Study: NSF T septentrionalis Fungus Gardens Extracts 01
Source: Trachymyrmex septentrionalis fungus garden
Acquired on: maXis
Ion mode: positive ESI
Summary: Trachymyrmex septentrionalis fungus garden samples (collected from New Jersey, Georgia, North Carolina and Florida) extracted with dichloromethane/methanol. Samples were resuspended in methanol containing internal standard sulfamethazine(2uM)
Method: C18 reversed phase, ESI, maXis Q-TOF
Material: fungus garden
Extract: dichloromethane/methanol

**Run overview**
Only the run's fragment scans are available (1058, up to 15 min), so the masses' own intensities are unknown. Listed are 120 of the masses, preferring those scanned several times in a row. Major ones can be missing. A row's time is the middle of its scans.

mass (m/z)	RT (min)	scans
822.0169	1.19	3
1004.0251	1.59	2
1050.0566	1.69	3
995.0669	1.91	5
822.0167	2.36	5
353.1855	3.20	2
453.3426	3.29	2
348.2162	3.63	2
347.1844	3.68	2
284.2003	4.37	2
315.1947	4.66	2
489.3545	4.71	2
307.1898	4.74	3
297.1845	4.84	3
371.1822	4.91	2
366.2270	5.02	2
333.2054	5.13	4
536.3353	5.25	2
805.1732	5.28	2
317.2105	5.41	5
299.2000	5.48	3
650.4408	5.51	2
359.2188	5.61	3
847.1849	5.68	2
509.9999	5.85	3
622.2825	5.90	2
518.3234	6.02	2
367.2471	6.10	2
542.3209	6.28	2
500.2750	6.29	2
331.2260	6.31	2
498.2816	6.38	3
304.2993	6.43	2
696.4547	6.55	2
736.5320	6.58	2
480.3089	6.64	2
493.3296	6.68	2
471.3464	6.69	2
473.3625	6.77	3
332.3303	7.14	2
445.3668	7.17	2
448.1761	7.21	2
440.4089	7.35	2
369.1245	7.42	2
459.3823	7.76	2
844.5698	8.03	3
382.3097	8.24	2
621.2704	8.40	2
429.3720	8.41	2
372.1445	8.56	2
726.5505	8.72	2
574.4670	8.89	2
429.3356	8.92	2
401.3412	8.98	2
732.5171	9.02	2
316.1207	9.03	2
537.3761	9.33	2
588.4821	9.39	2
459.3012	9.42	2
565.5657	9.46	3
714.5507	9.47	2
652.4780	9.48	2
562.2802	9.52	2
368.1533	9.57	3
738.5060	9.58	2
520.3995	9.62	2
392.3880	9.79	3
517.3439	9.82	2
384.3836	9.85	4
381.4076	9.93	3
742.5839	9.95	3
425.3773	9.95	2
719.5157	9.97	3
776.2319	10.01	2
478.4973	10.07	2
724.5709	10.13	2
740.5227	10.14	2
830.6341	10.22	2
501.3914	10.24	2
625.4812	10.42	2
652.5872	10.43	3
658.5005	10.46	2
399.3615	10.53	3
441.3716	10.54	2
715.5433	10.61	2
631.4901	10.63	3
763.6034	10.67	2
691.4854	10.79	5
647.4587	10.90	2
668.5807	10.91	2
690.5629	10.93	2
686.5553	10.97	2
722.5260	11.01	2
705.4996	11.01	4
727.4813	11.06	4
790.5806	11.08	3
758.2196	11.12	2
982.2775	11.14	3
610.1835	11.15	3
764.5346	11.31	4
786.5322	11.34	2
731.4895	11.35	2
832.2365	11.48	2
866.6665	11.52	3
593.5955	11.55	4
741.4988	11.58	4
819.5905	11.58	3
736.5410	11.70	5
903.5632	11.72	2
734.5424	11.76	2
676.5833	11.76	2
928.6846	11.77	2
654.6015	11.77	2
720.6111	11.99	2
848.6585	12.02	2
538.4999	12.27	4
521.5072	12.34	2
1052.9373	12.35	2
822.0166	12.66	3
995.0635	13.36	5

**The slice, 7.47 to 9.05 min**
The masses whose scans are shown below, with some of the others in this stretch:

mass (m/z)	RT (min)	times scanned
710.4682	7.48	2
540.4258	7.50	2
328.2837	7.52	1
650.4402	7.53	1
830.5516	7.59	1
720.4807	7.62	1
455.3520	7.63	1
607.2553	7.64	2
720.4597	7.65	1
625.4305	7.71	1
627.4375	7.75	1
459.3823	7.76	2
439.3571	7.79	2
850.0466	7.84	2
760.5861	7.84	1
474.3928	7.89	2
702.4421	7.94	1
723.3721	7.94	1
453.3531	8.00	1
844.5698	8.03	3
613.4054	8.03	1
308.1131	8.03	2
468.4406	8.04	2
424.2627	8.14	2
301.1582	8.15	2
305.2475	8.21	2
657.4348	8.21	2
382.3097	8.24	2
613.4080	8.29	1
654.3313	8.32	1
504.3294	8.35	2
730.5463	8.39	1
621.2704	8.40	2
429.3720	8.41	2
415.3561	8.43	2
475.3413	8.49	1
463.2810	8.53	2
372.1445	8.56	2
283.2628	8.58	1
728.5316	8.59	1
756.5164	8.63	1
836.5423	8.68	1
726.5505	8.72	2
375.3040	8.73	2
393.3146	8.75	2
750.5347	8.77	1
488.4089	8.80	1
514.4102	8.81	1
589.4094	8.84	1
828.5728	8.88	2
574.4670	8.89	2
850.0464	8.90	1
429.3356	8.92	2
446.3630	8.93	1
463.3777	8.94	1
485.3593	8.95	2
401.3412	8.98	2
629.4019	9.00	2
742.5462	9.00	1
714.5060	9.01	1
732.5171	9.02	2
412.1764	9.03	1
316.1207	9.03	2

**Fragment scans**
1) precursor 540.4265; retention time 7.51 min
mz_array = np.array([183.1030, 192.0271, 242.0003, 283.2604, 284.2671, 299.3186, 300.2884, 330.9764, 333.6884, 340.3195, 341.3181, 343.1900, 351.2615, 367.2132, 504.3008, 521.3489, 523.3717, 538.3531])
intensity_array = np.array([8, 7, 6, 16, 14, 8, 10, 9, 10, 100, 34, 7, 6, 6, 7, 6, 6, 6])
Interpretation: Tentative composition C31H58NO6+.
Annotated peaks: 340.3195 = C21H42NO2+; 300.2884 = C18H38NO2+

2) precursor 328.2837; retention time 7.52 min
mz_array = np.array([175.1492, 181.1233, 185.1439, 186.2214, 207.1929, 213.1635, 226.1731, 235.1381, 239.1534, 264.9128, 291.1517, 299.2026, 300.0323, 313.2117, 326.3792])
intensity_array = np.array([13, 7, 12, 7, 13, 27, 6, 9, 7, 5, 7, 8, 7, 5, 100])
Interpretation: Tentative composition C19H38NO3+. This scan alone may not settle the call. Some main peaks are unassigned, so the spectrum may be mixed.

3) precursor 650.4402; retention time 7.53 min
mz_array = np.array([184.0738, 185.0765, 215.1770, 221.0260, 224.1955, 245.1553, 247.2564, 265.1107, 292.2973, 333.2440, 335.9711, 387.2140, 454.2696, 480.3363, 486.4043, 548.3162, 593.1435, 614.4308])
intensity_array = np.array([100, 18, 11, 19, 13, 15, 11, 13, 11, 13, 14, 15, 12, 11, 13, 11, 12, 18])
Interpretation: Tentatively the lipid PC 25:1;O (C33H64NO9P, [M+H]+).
Annotated peaks: 486.4043 = C28H57NO3P+; 387.2140 = C16H36O8P+; 265.1107 = C17H15NO2+•; 184.0738 = C5H15NO4P+

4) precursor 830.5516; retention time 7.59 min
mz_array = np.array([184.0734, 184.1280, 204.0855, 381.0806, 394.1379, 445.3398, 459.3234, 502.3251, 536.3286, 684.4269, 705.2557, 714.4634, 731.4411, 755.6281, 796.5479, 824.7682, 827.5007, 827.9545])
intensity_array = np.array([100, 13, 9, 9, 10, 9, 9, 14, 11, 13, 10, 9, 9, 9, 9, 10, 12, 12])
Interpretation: Tentative composition C44H81NO11P+.
Annotated peaks: 459.3234 = C25H48O5P+; 204.0855 = C8H14NO5+; 184.0734 = C5H15NO4P+

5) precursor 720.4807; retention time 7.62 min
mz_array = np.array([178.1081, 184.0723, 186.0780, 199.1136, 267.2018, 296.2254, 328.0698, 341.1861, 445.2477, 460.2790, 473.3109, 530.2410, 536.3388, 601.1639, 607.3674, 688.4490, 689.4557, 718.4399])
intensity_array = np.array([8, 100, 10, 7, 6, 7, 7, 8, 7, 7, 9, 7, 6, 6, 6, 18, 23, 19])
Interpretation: Tentatively the lipid PS 31:1 (C37H70NO10P, [M+H]+).
Annotated peaks: 341.1861 = C18H30O4P+; 184.0723 = C5H15NO4P+; 178.1081 = C7H16NO4+

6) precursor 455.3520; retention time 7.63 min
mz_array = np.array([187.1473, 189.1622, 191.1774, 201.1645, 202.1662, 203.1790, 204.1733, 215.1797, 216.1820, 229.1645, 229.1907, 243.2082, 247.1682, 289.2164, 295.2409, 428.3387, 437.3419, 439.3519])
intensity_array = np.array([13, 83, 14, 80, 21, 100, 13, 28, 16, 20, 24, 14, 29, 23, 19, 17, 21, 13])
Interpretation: The ion is C30H47O3+. This scan alone may not settle the call.
Annotated peaks: 437.3419 = C30H45O2+ (H2O lost); 295.2409 = C22H31+; 289.2164 = C19H29O2+; 247.1682 = C16H23O2+; 215.1797 = C16H23+; 203.1790 = C15H23+; 201.1645 = C15H21+; 187.1473 = C14H19+

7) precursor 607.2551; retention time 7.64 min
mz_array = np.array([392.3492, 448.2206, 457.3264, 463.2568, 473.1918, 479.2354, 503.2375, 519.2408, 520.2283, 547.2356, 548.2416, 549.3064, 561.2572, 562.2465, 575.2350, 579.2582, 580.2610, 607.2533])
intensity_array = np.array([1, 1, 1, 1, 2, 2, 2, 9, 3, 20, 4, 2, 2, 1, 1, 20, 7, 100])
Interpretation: Tentative composition C35H35N4O6+.
Annotated peaks: 607.2533 = C35H35N4O6+ (precursor); 579.2582 = C34H35N4O5+ (CO lost); 547.2356 = C33H31N4O4+ (C2H4O2 lost); 473.1918 = C27H27N3O5+•; 448.2206 = C26H30N3O4+

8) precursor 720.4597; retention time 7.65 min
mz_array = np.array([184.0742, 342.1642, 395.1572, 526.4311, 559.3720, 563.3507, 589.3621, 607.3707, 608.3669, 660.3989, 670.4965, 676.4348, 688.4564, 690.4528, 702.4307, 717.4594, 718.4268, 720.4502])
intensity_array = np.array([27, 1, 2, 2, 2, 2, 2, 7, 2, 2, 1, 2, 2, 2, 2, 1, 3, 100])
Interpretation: PC 32:7, C40H66NO8P, [M+H]+; phosphatidylcholine by its class-specific fragments. Sum composition; the individual chains are not resolved.
Annotated peaks: 676.4348 = C38H63NO7P+ (C2H4O lost); 660.3989 = C37H59NO7P+ (C3H8O lost); 589.3621 = C34H54O6P+; 563.3507 = C32H52O6P+

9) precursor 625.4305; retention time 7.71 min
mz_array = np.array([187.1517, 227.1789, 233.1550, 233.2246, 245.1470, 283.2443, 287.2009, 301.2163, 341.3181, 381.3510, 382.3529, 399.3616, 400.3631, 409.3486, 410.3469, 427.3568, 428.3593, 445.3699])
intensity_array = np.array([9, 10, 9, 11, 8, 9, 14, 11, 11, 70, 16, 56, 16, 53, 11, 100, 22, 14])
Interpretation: Ion C35H61O9+, likely [M+H]+ of C35H60O9; structure open. Likely class: Steroids and steroid derivatives.
Annotated peaks: 427.3568 = C29H47O2+; 399.3616 = C28H47O+; 381.3510 = C28H45+; 301.2163 = C20H29O2+; 287.2009 = C19H27O2+; 227.1789 = C17H23+

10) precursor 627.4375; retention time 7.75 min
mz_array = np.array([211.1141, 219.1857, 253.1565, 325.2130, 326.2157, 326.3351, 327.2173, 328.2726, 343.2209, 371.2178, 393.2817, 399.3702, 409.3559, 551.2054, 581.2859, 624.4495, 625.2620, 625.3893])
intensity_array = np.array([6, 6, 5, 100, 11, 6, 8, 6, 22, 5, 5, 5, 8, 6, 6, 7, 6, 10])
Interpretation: Tentative composition C35H61O9+. The selected precursor is its M+2 isotope peak.

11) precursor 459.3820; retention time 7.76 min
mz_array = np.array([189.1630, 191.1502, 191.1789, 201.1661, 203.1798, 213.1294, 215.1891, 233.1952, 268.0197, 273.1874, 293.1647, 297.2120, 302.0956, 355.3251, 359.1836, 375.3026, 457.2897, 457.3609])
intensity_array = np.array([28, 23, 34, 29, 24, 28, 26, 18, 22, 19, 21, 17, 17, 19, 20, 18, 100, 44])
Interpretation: Tentative composition C30H51O3+. Some main peaks are unassigned, so the spectrum may be mixed.

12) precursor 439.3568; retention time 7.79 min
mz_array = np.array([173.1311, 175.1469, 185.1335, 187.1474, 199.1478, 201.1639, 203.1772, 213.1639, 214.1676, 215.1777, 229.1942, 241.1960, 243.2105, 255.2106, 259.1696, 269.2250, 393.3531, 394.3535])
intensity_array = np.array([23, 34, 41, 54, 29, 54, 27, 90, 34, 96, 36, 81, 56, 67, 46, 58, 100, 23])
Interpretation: The ion is C30H47O2+.
Annotated peaks: 393.3531 = C29H45+ (CH2O2 lost); 269.2250 = C20H29+; 259.1696 = C17H23O2+; 255.2106 = C19H27+; 243.2105 = C18H27+; 241.1960 = C18H25+; 229.1942 = C17H25+; 213.1639 = C16H21+; 201.1639 = C15H21+; 199.1478 = C15H19+; 187.1474 = C14H19+

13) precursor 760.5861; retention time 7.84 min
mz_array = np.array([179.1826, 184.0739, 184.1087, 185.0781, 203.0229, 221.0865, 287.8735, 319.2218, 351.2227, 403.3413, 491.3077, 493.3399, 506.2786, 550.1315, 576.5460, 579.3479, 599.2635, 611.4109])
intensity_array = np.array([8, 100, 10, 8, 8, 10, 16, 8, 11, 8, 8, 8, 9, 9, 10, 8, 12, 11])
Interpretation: Fragments are those of a phosphatidylcholine. Mass fits PC 34:1, C42H82NO8P, as [M+H]+. Only the total of carbons and double bonds is known.
Annotated peaks: 576.5460 = C34H75NO3P+; 403.3413 = C23H47O5+; 184.1087 = C6H19NO3P+; 184.0739 = C5H15NO4P+

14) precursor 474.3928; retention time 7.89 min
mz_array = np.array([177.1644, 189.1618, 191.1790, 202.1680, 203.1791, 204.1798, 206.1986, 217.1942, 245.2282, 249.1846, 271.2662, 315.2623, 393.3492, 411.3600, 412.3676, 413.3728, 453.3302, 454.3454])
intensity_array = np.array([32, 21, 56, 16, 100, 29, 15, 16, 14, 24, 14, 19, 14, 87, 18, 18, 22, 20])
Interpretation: [M+NH4]+ of C30H48O3; a weak lead is Ursolic acid, CC1CCC2(C(=O)O)CCC3(C)C(=CCC4C5(C)CCC(O)C(C)(C)C5CCC43C)C2C1C or something close to it. Likely class: Prenol lipids.
Annotated peaks: 412.3676 = C29H48O+•; 411.3600 = C29H47O+ (CH5NO2 lost); 249.1846 = C16H25O2+; 217.1942 = C16H25+; 203.1791 = C15H23+; 191.1790 = C14H23+; 177.1644 = C13H21+
Chance of each structure for C30H48O3 [M+NH4]+: Ursolic acid, CC1CCC2(C(=O)O)CCC3(C)C(=CCC4C5(C)CCC(O)C(C)(C)C5CCC43C)C2C1C (24%); Oleanolic acid, CC1(C)CCC2(C(=O)O)CCC3(C)C(=CCC4C5(C)CCC(O)C(C)(C)C5CCC43C)C2C1 (15%); CC1CCC2(C(=O)O)CCC3(C)C(=CCC4C5(C)CC(O)CC(C)(C)C5CCC43C)C2C1C (12%); CC1CCC2(OC=O)CCC3(C)C(=CCC4C5(C)CCC(O)C(C)(C)C5CCC43C)C2C1C (7%); COC(=O)C12CCC(C)C(C)C1C1=CCC3C4(C)CCC(O)C(C)C4CCC3(C)C1(C)CC2 (4%); none of these (38%)

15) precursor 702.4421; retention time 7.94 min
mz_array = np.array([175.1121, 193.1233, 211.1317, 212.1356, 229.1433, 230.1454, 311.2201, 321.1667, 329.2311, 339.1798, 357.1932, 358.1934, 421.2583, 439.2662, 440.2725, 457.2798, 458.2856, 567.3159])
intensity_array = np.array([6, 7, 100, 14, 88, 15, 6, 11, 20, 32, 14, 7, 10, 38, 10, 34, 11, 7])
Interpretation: Ion C36H64NO12+, likely [M+NH4]+ of C36H60O12; structure open.
Annotated peaks: 457.2798 = C24H41O8+; 421.2583 = C24H37O6+; 357.1932 = C21H27NO4+•; 339.1798 = C18H27O6+; 329.2311 = C18H33O5+; 311.2201 = C18H31O4+; 229.1433 = C12H21O4+; 211.1317 = C12H19O3+; 175.1121 = C12H15O+

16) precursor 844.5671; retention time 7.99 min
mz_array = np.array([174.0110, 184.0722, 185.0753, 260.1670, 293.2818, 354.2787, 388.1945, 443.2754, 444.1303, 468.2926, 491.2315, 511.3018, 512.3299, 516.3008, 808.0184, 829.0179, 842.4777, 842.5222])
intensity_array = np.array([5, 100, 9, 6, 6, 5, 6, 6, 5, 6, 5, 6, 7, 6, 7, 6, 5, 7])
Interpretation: Tentative composition C45H83NO11P+. This scan alone may not settle the call.
Annotated peaks: 511.3018 = C24H48O9P+; 443.2754 = C20H44O8P+; 354.2787 = C24H36NO+; 184.0722 = C5H15NO4P+

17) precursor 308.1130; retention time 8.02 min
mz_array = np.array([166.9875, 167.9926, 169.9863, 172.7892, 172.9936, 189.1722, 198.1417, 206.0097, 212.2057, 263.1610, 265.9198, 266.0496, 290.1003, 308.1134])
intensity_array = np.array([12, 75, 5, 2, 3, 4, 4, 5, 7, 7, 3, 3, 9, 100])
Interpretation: Likely metal adduct ion.

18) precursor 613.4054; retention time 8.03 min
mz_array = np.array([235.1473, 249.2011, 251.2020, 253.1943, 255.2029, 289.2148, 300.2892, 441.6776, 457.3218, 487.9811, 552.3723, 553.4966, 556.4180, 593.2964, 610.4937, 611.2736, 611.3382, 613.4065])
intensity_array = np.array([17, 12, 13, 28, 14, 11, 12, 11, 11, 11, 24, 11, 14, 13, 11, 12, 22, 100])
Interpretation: The ion is C35H58NaO7+. This ion alone may not settle the call.

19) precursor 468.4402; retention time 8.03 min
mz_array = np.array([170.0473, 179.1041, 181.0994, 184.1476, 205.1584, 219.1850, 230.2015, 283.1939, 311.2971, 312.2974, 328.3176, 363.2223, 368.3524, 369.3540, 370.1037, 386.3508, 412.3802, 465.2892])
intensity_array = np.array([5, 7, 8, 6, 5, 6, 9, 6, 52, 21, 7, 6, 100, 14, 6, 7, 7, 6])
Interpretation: The ion is C29H58NO3+.
Annotated peaks: 368.3524 = C23H46NO2+; 205.1584 = C14H21O+

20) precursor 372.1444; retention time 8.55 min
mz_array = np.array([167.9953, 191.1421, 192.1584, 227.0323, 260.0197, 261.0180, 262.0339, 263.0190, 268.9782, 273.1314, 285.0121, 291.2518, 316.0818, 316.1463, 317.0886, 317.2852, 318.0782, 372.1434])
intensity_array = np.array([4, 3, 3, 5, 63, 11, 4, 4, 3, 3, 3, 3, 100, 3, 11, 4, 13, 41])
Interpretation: Ion C21H26NOS2+, likely [M+H]+ of C21H25NOS2; structure open.
Annotated peaks: 372.1434 = C21H26NOS2+ (precursor); 317.0886 = C17H19NOS2+•; 316.0818 = C17H18NOS2+ (C4H8 lost); 260.0197 = C13H10NOS2+
Chance of each structure for C21H25NOS2 [M+H]+: CC(C)(C)c1cc(Sc2nc3ccccc3s2)cc(C(C)(C)C)c1O (in silico) (19%); CC(C)(C)c1cc(Sc2nc3ccccc3s2)c(O)c(C(C)(C)C)c1 (in silico) (4%); none of these (77%)

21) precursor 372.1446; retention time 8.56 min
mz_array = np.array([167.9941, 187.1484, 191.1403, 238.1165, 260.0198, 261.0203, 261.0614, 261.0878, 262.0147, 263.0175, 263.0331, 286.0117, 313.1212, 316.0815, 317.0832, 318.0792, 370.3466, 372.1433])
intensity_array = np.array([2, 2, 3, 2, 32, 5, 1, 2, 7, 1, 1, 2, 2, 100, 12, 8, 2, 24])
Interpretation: Ion C21H26NOS2+, likely [M+H]+ of C21H25NOS2; structure open.
Annotated peaks: 372.1433 = C21H26NOS2+ (precursor); 316.0815 = C17H18NOS2+ (C4H8 lost); 260.0198 = C13H10NOS2+
Chance of each structure for C21H25NOS2 [M+H]+: CC(C)(C)c1cc(Sc2nc3ccccc3s2)cc(C(C)(C)C)c1O (in silico) (19%); CC(C)(C)c1cc(Sc2nc3ccccc3s2)c(O)c(C(C)(C)C)c1 (in silico) (4%); none of these (77%)

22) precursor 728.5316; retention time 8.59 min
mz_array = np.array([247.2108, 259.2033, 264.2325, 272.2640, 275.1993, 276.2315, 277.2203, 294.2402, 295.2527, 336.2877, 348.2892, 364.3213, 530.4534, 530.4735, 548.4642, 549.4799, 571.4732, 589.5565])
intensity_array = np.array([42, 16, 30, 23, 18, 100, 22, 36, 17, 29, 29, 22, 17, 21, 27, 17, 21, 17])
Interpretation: Tentative composition C40H74NO10+.

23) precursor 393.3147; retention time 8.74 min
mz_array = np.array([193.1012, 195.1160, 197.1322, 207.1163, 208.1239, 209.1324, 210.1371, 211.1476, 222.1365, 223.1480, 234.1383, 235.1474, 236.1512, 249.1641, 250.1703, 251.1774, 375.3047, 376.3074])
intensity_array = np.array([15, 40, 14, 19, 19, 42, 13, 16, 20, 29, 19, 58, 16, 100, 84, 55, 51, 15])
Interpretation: Tentative composition C28H41O+.
Annotated peaks: 375.3047 = C28H39+ (H2O lost); 250.1703 = C19H22+•; 249.1641 = C19H21+; 235.1474 = C18H19+; 223.1480 = C17H19+; 211.1476 = C16H19+; 209.1324 = C16H17+; 208.1239 = C16H16+•; 207.1163 = C16H15+; 197.1322 = C15H17+; 195.1160 = C15H15+; 193.1012 = C15H13+

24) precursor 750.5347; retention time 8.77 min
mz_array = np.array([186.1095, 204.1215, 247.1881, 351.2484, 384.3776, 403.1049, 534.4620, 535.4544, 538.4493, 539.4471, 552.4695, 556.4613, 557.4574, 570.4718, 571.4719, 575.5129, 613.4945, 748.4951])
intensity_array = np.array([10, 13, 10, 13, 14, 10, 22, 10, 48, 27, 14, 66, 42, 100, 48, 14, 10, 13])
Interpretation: Losses from the precursor: C6H12O6 to 570.4718. No formula scored well. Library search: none.

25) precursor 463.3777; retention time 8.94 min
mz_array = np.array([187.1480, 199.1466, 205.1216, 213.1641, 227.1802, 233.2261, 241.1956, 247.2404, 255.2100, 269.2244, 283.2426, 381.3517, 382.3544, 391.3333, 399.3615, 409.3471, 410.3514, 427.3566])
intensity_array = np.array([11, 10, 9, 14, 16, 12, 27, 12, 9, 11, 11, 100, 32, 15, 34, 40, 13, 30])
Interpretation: Ion C29H51O4+, likely [M+H]+ of C29H50O4; structure open.
Annotated peaks: 427.3566 = C29H47O2+ (2 H2O lost); 409.3471 = C29H45O+ (3 H2O lost); 399.3615 = C28H47O+ (CH2O2 + H2O lost); 381.3517 = C28H45+; 241.1956 = C18H25+; 233.2261 = C17H29+; 227.1802 = C17H23+; 213.1641 = C16H21+; 205.1216 = C13H17O2+; 187.1480 = C14H19+

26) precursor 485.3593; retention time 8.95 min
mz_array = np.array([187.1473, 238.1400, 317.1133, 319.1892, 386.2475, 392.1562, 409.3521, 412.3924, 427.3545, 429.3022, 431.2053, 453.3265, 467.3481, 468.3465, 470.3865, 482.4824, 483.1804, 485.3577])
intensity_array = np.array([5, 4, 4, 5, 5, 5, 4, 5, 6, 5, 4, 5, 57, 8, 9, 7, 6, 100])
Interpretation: Comes out with scan 25, and the two masses fit one molecule, C29H50O4, as [M+H]+ there and [M+Na]+ here. The ion is then C29H50NaO4+.
Annotated peaks: 485.3577 = C29H50NaO4+ (precursor); 467.3481 = C29H48NaO3+ (H2O lost); 427.3545 = C27H48NaO2+ (C2H2O2 lost); 187.1473 = C14H19+

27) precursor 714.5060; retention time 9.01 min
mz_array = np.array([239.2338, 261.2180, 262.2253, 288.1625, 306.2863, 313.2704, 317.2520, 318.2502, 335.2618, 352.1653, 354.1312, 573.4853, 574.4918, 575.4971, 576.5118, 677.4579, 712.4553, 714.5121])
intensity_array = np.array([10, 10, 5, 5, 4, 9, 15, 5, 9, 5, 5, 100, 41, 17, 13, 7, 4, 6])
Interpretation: Fragments are those of a phosphatidylethanolamine. Mass fits PE 34:3, C39H72NO8P, as [M+H]+. Sum composition; the individual chains are not resolved.
Annotated peaks: 714.5121 = C39H73NO8P+ (precursor); 573.4853 = C37H65O4+; 354.1312 = C13H25NO8P+; 352.1653 = C18H27NO4P+

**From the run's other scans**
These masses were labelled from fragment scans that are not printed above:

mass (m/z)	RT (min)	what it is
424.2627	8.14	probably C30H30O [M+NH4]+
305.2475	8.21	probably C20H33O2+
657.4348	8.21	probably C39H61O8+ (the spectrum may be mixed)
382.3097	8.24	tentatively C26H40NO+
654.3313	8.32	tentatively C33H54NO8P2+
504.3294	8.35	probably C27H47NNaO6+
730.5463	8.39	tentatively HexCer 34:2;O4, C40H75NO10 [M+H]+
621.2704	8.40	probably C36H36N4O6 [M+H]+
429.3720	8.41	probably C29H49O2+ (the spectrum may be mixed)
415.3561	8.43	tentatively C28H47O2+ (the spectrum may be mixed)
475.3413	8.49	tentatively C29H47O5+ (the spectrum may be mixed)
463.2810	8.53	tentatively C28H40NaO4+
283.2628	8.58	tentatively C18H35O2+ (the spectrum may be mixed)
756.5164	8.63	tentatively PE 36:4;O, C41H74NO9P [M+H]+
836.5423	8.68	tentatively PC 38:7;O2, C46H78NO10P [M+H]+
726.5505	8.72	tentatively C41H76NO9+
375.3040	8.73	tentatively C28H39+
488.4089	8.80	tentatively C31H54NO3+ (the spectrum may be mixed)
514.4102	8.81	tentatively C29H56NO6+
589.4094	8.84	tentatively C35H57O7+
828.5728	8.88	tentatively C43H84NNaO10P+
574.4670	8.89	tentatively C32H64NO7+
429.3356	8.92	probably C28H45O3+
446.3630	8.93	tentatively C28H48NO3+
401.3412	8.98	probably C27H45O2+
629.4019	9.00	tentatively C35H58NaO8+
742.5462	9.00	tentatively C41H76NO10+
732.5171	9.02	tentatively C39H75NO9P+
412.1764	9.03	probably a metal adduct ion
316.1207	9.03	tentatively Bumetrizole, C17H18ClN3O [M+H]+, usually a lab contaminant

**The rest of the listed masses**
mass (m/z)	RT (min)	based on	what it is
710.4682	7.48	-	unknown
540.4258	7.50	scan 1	tentatively C31H58NO6+
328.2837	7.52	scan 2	tentatively C19H38NO3+ (the spectrum may be mixed)
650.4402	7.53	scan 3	tentatively PC 25:1;O, C33H64NO9P [M+H]+
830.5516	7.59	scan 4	tentatively C44H81NO11P+
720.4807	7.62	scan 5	tentatively PS 31:1, C37H70NO10P [M+H]+
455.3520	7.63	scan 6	probably C30H47O3+
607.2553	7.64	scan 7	tentatively C35H35N4O6+
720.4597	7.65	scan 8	PC 32:7, C40H66NO8P [M+H]+
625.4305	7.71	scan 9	probably C35H60O9 [M+H]+
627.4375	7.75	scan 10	perhaps an isotope peak of C35H61O9+
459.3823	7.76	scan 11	tentatively C30H51O3+ (the spectrum may be mixed)
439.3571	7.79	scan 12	C30H47O2+
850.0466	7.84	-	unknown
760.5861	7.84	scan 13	PC 34:1, C42H82NO8P [M+H]+
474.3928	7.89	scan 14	tentatively Ursolic acid or an isomer, C30H48O3 [M+NH4]+
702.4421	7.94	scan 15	probably C36H60O12 [M+NH4]+
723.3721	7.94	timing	probably [M+K]+ of the molecule that gives 702.4421 (C36H60O12)
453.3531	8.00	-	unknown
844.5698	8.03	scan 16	tentatively C45H83NO11P+
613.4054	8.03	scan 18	probably C35H58NaO7+
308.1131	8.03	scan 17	probably a metal adduct ion
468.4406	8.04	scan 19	C29H58NO3+
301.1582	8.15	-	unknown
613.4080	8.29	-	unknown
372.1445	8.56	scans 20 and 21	probably C21H25NOS2 [M+H]+
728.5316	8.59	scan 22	tentatively C40H74NO10+
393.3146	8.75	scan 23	tentatively C28H41O+
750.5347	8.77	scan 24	unknown
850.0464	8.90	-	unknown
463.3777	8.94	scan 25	probably C29H50O4 [M+H]+
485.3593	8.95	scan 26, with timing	probably [M+Na]+ of the molecule that gives 463.3777 (C29H50O4)
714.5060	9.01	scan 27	PE 34:3, C39H72NO8P [M+H]+

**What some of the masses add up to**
- At 7.94 min, 2 masses probably come from one molecule, C36H60O12: 702.4421 [M+NH4]+ and 723.3721 [M+K]+.
- At 8.94 min, 2 masses probably come from one molecule, C29H50O4: 463.3777 [M+H]+ and 485.3593 [M+Na]+.